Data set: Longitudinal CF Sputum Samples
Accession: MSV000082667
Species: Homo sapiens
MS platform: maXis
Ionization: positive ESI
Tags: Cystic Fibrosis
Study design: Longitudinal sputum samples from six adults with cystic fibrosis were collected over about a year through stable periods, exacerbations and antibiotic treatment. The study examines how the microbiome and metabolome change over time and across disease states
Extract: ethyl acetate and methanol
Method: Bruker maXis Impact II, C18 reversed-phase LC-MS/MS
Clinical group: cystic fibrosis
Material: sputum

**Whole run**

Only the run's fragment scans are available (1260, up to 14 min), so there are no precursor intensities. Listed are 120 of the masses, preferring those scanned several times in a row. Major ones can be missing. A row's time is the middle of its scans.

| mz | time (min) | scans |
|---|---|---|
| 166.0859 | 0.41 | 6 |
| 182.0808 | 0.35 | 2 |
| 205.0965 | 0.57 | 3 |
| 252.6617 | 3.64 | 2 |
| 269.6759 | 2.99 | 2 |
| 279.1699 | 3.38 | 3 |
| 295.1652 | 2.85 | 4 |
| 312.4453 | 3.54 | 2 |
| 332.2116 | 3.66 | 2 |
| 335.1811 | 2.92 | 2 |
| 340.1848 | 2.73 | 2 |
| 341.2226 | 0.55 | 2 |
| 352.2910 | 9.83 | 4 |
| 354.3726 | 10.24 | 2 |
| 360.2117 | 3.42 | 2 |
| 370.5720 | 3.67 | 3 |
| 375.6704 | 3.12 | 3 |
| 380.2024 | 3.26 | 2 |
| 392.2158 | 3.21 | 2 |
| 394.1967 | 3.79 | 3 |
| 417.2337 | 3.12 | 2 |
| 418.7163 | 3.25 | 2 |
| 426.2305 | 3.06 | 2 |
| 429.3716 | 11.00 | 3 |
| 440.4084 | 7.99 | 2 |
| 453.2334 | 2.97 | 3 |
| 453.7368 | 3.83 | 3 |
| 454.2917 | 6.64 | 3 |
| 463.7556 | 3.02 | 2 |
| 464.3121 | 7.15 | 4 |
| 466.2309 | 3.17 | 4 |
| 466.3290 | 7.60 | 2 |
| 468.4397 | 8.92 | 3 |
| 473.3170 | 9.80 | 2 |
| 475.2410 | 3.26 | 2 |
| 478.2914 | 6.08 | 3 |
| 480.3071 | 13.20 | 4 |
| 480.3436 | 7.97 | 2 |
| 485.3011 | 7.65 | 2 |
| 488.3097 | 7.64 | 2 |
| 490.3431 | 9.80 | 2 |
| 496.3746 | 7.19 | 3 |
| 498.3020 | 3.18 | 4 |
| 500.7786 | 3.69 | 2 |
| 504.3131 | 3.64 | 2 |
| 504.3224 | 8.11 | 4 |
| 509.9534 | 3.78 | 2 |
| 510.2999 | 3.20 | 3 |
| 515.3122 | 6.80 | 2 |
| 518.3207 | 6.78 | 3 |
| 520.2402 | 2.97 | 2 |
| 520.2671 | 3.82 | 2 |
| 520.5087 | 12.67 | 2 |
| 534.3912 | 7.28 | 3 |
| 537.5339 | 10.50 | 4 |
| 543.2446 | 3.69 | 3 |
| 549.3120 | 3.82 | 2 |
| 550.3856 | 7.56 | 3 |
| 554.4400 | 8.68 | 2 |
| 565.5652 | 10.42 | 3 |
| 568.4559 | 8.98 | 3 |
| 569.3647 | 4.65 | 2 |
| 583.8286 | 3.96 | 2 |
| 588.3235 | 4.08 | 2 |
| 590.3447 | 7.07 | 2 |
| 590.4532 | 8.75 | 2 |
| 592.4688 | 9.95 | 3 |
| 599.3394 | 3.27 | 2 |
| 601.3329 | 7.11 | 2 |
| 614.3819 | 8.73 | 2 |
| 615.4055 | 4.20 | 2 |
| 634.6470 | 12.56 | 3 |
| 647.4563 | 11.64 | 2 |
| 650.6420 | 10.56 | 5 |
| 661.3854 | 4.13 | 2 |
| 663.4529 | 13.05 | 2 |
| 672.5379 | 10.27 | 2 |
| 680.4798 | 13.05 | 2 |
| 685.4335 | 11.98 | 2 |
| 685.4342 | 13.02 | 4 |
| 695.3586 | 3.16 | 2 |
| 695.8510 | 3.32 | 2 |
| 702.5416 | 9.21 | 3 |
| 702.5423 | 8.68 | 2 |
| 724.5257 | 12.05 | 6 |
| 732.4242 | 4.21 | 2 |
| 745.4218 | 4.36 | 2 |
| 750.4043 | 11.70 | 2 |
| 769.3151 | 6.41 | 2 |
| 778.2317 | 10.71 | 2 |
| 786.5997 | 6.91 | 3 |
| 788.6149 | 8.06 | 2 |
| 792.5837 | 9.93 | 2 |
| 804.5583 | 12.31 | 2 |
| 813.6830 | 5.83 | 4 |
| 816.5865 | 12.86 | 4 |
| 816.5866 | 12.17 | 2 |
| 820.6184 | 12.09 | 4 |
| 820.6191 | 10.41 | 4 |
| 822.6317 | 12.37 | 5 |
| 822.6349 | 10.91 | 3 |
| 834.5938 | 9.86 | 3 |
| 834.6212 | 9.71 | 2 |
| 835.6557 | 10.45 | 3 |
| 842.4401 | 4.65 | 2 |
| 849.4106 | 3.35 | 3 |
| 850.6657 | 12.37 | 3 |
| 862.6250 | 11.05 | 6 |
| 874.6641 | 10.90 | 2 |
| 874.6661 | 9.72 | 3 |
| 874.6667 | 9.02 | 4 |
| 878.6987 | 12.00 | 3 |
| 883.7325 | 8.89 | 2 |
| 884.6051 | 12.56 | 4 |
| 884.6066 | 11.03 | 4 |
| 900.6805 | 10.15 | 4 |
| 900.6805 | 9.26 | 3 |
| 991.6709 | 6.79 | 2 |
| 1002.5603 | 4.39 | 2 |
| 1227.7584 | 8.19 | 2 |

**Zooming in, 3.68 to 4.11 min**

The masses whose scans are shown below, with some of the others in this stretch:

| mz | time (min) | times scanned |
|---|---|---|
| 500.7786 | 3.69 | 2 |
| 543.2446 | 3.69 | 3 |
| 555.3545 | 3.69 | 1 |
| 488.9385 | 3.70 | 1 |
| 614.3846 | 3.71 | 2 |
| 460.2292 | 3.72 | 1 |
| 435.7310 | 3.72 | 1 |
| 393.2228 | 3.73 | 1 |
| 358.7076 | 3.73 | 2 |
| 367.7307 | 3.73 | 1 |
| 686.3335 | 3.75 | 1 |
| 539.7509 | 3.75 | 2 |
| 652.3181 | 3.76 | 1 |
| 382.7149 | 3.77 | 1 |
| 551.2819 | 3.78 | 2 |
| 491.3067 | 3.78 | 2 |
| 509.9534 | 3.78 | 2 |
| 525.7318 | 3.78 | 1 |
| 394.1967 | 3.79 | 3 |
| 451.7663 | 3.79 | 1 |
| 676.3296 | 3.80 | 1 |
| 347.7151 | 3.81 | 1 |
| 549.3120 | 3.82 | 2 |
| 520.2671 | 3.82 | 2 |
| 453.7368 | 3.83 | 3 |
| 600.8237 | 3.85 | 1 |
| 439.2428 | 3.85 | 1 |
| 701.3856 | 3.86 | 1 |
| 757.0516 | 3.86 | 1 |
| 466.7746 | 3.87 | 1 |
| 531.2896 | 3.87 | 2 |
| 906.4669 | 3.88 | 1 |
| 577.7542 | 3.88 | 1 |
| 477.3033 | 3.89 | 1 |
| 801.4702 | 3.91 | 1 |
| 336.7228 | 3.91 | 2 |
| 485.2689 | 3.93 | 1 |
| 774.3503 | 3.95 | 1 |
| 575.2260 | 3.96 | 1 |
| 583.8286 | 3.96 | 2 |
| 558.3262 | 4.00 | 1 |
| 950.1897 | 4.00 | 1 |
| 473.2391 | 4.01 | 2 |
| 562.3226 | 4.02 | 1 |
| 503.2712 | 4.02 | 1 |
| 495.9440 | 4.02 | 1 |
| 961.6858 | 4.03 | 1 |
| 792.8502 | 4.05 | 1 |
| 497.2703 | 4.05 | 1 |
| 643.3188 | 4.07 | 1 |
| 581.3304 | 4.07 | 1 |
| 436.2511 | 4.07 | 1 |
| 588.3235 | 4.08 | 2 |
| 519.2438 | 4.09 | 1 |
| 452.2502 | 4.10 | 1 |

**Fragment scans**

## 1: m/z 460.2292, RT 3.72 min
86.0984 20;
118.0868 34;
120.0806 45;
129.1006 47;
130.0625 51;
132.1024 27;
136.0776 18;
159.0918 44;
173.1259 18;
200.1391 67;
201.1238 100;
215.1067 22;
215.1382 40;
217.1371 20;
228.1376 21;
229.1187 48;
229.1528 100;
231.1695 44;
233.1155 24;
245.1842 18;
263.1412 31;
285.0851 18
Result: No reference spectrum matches. Formula: undetermined. By mass alone: 159.0918 C10H11N2+, 120.0806 C8H10N+.

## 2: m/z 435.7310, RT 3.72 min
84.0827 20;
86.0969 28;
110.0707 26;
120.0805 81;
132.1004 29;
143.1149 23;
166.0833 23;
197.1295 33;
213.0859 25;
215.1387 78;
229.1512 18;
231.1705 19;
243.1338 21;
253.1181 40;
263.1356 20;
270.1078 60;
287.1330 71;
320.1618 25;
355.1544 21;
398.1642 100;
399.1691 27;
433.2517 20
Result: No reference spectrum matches. Formula: undetermined. By mass alone: 120.0805 C8H10N+, 110.0707 C5H8N3+.

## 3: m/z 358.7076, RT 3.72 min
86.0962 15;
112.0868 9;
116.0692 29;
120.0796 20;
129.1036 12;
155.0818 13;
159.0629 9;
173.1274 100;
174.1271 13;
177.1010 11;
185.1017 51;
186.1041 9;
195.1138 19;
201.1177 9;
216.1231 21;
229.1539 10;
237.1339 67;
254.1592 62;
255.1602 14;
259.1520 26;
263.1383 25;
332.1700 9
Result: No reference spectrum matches. Formula: undetermined. By mass alone: 112.0868 C5H10N3+, 86.0962 C5H12N+.

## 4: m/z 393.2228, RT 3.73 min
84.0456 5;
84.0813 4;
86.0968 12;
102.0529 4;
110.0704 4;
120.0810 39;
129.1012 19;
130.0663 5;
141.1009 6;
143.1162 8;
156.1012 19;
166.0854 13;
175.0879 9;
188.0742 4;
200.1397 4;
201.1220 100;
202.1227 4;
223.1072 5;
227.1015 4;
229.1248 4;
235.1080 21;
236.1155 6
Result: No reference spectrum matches. Formula: undetermined. By mass alone: 120.0810 C8H10N+, 86.0968 C5H12N+.

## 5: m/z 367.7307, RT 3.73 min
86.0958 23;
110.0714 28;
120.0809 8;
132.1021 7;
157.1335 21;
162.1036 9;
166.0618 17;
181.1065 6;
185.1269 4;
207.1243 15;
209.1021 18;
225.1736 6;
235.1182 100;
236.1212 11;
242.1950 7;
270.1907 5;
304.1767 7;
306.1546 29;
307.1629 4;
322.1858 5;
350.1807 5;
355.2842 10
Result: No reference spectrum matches. Formula: undetermined. By mass alone: 157.1335 C8H17N2O+, 132.1021 C6H14NO2+, 120.0809 C8H10N+, 86.0958 C5H12N+.

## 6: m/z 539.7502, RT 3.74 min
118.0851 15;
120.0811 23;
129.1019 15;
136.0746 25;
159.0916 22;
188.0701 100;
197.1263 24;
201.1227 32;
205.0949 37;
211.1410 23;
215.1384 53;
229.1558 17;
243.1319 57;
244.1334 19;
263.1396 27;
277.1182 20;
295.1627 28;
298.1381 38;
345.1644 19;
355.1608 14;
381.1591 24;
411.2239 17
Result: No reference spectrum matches. Formula: undetermined. By mass alone: 159.0916 C10H11N2+, 129.1019 C6H13N2O+.

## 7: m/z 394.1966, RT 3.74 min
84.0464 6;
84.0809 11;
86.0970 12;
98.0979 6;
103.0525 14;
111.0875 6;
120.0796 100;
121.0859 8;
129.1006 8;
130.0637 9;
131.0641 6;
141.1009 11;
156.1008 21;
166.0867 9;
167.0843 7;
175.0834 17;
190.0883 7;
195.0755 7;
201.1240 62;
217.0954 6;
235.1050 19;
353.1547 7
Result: Ion C19H28N3O6+, likely [M+H]+ of C19H27N3O6; structure open. A better scan would help confirm this. Estimated probability 0.92.
Annotated peaks: 84.0809 C5H10N+ | 86.0970 C5H12N+ | 120.0796 C8H10N+ | 141.1009 C7H13N2O+ | 156.1008 C8H14NO2+ | 166.0867 C9H12NO2+ | 167.0843 C13H11+ | 195.0755 C9H11N2O3+ loss of C10H17NO3
Possible structures for C19H27N3O6 [M+H]+ (probability): Asp-Ile-Phe, CCC(C)C(NC(=O)C(N)CC(=O)O)C(=O)NC(Cc1ccccc1)C(=O)O: 0.14 | Asp-Leu-Phe, CC(C)CC(NC(=O)C(N)CC(=O)O)C(=O)NC(Cc1ccccc1)C(=O)O: 0.11 | none of these: 0.75

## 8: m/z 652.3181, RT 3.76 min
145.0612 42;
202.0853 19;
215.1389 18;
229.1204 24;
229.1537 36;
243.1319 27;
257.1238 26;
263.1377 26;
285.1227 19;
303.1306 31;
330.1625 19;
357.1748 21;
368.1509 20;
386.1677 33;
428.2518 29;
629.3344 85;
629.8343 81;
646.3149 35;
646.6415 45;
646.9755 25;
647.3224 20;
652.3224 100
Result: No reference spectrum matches. Formula: undetermined.

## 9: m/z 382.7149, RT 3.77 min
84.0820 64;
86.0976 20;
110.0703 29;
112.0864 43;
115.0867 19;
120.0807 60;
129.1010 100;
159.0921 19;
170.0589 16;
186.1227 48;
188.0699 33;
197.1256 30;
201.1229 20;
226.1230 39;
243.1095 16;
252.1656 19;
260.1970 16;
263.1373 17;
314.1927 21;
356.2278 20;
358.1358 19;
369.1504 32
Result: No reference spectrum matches. Formula: undetermined. By mass alone: 120.0807 C8H10N+, 115.0867 C5H11N2O+, 112.0864 C5H10N3+, 110.0703 C5H8N3+.

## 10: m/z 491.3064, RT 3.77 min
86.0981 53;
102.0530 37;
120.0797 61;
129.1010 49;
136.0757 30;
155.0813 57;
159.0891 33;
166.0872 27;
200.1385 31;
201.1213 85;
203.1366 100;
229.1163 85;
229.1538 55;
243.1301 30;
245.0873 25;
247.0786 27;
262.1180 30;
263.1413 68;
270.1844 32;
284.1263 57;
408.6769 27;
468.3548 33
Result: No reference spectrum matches. Formula: undetermined. By mass alone: 155.0813 C7H11N2O2+, 136.0757 C8H10NO+.

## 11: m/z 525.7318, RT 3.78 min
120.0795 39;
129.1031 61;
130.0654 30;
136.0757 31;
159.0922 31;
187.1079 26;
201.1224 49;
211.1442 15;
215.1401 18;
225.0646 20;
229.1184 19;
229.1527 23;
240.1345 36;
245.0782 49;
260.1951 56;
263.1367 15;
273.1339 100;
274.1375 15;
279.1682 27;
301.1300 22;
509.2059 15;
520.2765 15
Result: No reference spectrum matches. Formula: undetermined. By mass alone: 136.0757 C8H10NO+, 130.0654 C9H8N+.

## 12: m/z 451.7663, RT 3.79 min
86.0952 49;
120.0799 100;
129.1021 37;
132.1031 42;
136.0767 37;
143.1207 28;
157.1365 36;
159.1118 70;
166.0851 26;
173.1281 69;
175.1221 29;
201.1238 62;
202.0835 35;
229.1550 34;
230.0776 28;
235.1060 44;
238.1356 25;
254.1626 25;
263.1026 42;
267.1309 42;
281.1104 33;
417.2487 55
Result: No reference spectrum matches. Formula: undetermined. By mass alone: 173.1281 C8H17N2O2+, 129.1021 C6H13N2O+, 120.0799 C8H10N+.

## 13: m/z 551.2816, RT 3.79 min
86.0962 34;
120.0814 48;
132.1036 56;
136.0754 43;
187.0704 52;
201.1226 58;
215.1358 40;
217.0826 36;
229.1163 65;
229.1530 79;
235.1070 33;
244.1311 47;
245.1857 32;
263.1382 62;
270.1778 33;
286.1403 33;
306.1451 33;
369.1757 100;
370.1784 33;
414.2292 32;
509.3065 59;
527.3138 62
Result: Ion C25H39N6O8+, likely [M+H]+ of C25H38N6O8; structure open. A better scan would help confirm this. Estimated probability 0.90.
Annotated peaks: 86.0962 C5H12N+ | 120.0814 C8H10N+ | 136.0754 C8H10NO+ | 187.0704 C7H11N2O4+ | 201.1226 C9H17N2O3+ | 217.0826 C9H9N6O+ | 229.1163 C8H15N5O3+• | 235.1070 C12H15N2O3+ | 244.1311 C13H16N4O+• | 245.1857 C12H25N2O3+ | 263.1382 C14H19N2O3+ | 286.1403 C14H22O6+• | 369.1757 C16H25N4O6+ loss of C9H14N2O2

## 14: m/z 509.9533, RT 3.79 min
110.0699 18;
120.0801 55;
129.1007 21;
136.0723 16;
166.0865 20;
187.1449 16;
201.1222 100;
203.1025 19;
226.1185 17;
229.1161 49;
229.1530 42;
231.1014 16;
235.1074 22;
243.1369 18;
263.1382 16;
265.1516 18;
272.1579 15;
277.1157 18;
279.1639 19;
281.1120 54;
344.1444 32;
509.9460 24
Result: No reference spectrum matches. Formula: undetermined. By mass alone: 166.0865 C9H12NO2+, 120.0801 C8H10N+.

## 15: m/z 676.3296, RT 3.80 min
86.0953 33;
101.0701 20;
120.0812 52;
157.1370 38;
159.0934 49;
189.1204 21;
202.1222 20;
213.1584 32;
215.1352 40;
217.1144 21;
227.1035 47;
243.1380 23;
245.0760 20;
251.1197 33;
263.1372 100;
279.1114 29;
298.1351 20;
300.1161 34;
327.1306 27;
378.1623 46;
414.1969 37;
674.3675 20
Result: Ion C31H46N7O10+, likely [M+H]+ of C31H45N7O10; structure open. A better scan would help confirm this. Estimated probability 0.83.
Annotated peaks: 86.0953 C5H12N+ | 101.0701 C4H9N2O+ | 120.0812 C8H10N+ | 202.1222 C13H16NO+ | 213.1584 C11H21N2O2+ | 227.1035 C11H11N6+ | 243.1380 C16H19O2+ | 245.0760 C9H13N2O6+ | 279.1114 C17H15N2O2+ | 298.1351 C8H20N5O7+ | 414.1969 C17H28N5O7+

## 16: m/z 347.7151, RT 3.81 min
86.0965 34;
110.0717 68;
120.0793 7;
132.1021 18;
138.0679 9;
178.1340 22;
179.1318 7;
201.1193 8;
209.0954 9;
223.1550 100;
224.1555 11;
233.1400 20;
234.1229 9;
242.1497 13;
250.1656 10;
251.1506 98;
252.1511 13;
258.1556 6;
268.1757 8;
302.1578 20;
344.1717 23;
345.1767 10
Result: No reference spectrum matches. Formula: undetermined. By mass alone: 132.1021 C6H14NO2+, 86.0965 C5H12N+.

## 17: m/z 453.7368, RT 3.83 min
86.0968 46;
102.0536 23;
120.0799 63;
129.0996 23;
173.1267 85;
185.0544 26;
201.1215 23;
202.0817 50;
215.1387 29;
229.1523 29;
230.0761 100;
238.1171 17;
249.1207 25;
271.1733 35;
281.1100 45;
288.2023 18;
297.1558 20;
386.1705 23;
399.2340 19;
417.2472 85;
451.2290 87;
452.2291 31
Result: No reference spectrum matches. Formula: undetermined. By mass alone: 120.0799 C8H10N+, 86.0968 C5H12N+.

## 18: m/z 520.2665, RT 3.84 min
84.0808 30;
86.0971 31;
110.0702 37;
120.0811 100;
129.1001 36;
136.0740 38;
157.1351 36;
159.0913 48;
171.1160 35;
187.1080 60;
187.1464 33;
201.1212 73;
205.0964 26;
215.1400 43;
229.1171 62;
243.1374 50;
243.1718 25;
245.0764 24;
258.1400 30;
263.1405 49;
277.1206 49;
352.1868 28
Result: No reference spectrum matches. Formula: undetermined. By mass alone: 171.1160 C13H15+, 159.0913 C10H11N2+, 120.0811 C8H10N+, 84.0808 C5H10N+.

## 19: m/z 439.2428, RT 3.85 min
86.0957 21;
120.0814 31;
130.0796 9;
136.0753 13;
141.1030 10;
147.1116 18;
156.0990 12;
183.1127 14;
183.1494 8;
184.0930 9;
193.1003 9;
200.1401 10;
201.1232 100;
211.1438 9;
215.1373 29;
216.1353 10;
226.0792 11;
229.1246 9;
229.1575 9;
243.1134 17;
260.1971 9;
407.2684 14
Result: Tentative composition C22H35N2O7+. Estimated probability 0.53.
Annotated peaks: 86.0957 C5H12N+ | 120.0814 C8H10N+ | 136.0753 C8H10NO+ | 147.1116 C6H15N2O2+ | 183.1127 C9H15N2O2+ | 183.1494 C10H19N2O+ | 193.1003 C15H13+ | 201.1232 C9H17N2O3+ | 211.1438 C11H19N2O2+ | 229.1575 C16H21O+

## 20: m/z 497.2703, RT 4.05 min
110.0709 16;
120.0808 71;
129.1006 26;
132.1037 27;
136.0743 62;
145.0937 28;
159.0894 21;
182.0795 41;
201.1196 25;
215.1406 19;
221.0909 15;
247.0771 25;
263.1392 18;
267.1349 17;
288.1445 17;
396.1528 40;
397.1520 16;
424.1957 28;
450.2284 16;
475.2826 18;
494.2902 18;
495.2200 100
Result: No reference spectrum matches. Formula: undetermined. By mass alone: 120.0808 C8H10N+, 110.0709 C5H8N3+.

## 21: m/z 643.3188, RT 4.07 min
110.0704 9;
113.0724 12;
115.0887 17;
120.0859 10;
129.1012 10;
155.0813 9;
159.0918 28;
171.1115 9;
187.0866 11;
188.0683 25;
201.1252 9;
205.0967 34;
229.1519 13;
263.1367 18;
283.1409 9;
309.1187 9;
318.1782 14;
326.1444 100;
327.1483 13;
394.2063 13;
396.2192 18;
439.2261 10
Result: Tentative composition C30H43N8O8+. Estimated probability 0.51.
Annotated peaks: 110.0704 C5H8N3+ | 129.1012 C6H13N2O+ | 155.0813 C7H11N2O2+ | 159.0918 C10H11N2+ | 171.1115 C8H15N2O2+ | 187.0866 C11H11N2O+ | 188.0683 C7H6N7+ | 205.0967 C11H13N2O2+ | 283.1409 C13H15N8+ | 326.1444 C13H20N5O5+ | 394.2063 C18H28N5O5+ | 396.2192 C13H30N7O7+ | 439.2261 C14H31N8O8+

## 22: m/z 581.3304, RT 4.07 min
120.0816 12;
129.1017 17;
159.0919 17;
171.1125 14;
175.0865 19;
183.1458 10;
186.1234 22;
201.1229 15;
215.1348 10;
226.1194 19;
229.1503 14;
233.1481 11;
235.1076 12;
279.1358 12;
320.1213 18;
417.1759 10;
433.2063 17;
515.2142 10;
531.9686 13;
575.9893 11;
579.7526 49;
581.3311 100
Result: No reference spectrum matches. Formula: undetermined. By mass alone: 171.1125 C8H15N2O2+, 159.0919 C10H11N2+, 129.1017 C6H13N2O+.

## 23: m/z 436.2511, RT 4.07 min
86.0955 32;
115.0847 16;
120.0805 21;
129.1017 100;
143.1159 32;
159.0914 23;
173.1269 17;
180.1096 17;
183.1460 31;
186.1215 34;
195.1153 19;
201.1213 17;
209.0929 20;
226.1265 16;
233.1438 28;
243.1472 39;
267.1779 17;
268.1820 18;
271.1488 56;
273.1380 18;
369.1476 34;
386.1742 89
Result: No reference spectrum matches. Formula: undetermined. By mass alone: 159.0914 C10H11N2+, 129.1017 C6H13N2O+, 120.0805 C8H10N+, 86.0955 C5H12N+.

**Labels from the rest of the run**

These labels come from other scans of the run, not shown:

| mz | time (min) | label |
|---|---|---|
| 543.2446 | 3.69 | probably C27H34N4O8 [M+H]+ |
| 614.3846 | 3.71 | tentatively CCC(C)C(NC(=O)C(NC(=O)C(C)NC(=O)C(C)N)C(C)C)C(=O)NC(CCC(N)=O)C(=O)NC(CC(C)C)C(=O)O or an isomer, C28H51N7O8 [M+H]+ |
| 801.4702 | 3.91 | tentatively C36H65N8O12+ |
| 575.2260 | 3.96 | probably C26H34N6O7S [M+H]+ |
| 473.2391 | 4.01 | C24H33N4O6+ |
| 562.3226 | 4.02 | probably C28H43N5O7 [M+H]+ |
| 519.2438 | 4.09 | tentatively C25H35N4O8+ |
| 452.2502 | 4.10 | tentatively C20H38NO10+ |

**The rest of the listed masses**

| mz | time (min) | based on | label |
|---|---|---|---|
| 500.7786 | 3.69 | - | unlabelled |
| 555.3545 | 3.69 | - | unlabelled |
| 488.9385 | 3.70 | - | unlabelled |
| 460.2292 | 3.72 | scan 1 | unlabelled |
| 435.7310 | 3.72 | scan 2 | unlabelled |
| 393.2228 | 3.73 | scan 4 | unlabelled |
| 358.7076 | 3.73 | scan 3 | unlabelled |
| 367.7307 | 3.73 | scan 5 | unlabelled |
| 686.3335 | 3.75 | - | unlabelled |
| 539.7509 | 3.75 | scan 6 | unlabelled |
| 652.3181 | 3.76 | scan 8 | unlabelled |
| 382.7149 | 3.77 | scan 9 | unlabelled |
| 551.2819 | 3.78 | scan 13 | probably C25H38N6O8 [M+H]+ |
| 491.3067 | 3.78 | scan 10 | unlabelled |
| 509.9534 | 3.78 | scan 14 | unlabelled |
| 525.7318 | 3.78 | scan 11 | unlabelled |
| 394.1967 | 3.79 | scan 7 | probably C19H27N3O6 [M+H]+ |
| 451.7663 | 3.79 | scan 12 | unlabelled |
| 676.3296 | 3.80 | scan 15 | probably C31H45N7O10 [M+H]+ |
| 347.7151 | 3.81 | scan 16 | unlabelled |
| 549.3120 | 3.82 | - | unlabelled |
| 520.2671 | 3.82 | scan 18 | unlabelled |
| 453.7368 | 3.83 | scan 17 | unlabelled |
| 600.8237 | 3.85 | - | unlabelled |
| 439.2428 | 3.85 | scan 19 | tentatively C22H35N2O7+ |
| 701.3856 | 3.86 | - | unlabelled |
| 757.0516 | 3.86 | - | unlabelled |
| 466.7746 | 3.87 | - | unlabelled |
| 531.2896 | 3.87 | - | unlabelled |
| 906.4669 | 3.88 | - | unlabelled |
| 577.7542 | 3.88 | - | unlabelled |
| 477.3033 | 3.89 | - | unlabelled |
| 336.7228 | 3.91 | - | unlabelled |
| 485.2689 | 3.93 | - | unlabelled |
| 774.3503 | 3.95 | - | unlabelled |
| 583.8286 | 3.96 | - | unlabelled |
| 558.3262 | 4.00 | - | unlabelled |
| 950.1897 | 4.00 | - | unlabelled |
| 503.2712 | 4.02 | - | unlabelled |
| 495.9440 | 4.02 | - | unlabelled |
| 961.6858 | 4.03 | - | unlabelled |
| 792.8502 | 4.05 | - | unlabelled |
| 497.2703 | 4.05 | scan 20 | unlabelled |
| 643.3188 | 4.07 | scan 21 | tentatively C30H43N8O8+ |
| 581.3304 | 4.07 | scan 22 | unlabelled |
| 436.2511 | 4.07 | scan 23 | unlabelled |
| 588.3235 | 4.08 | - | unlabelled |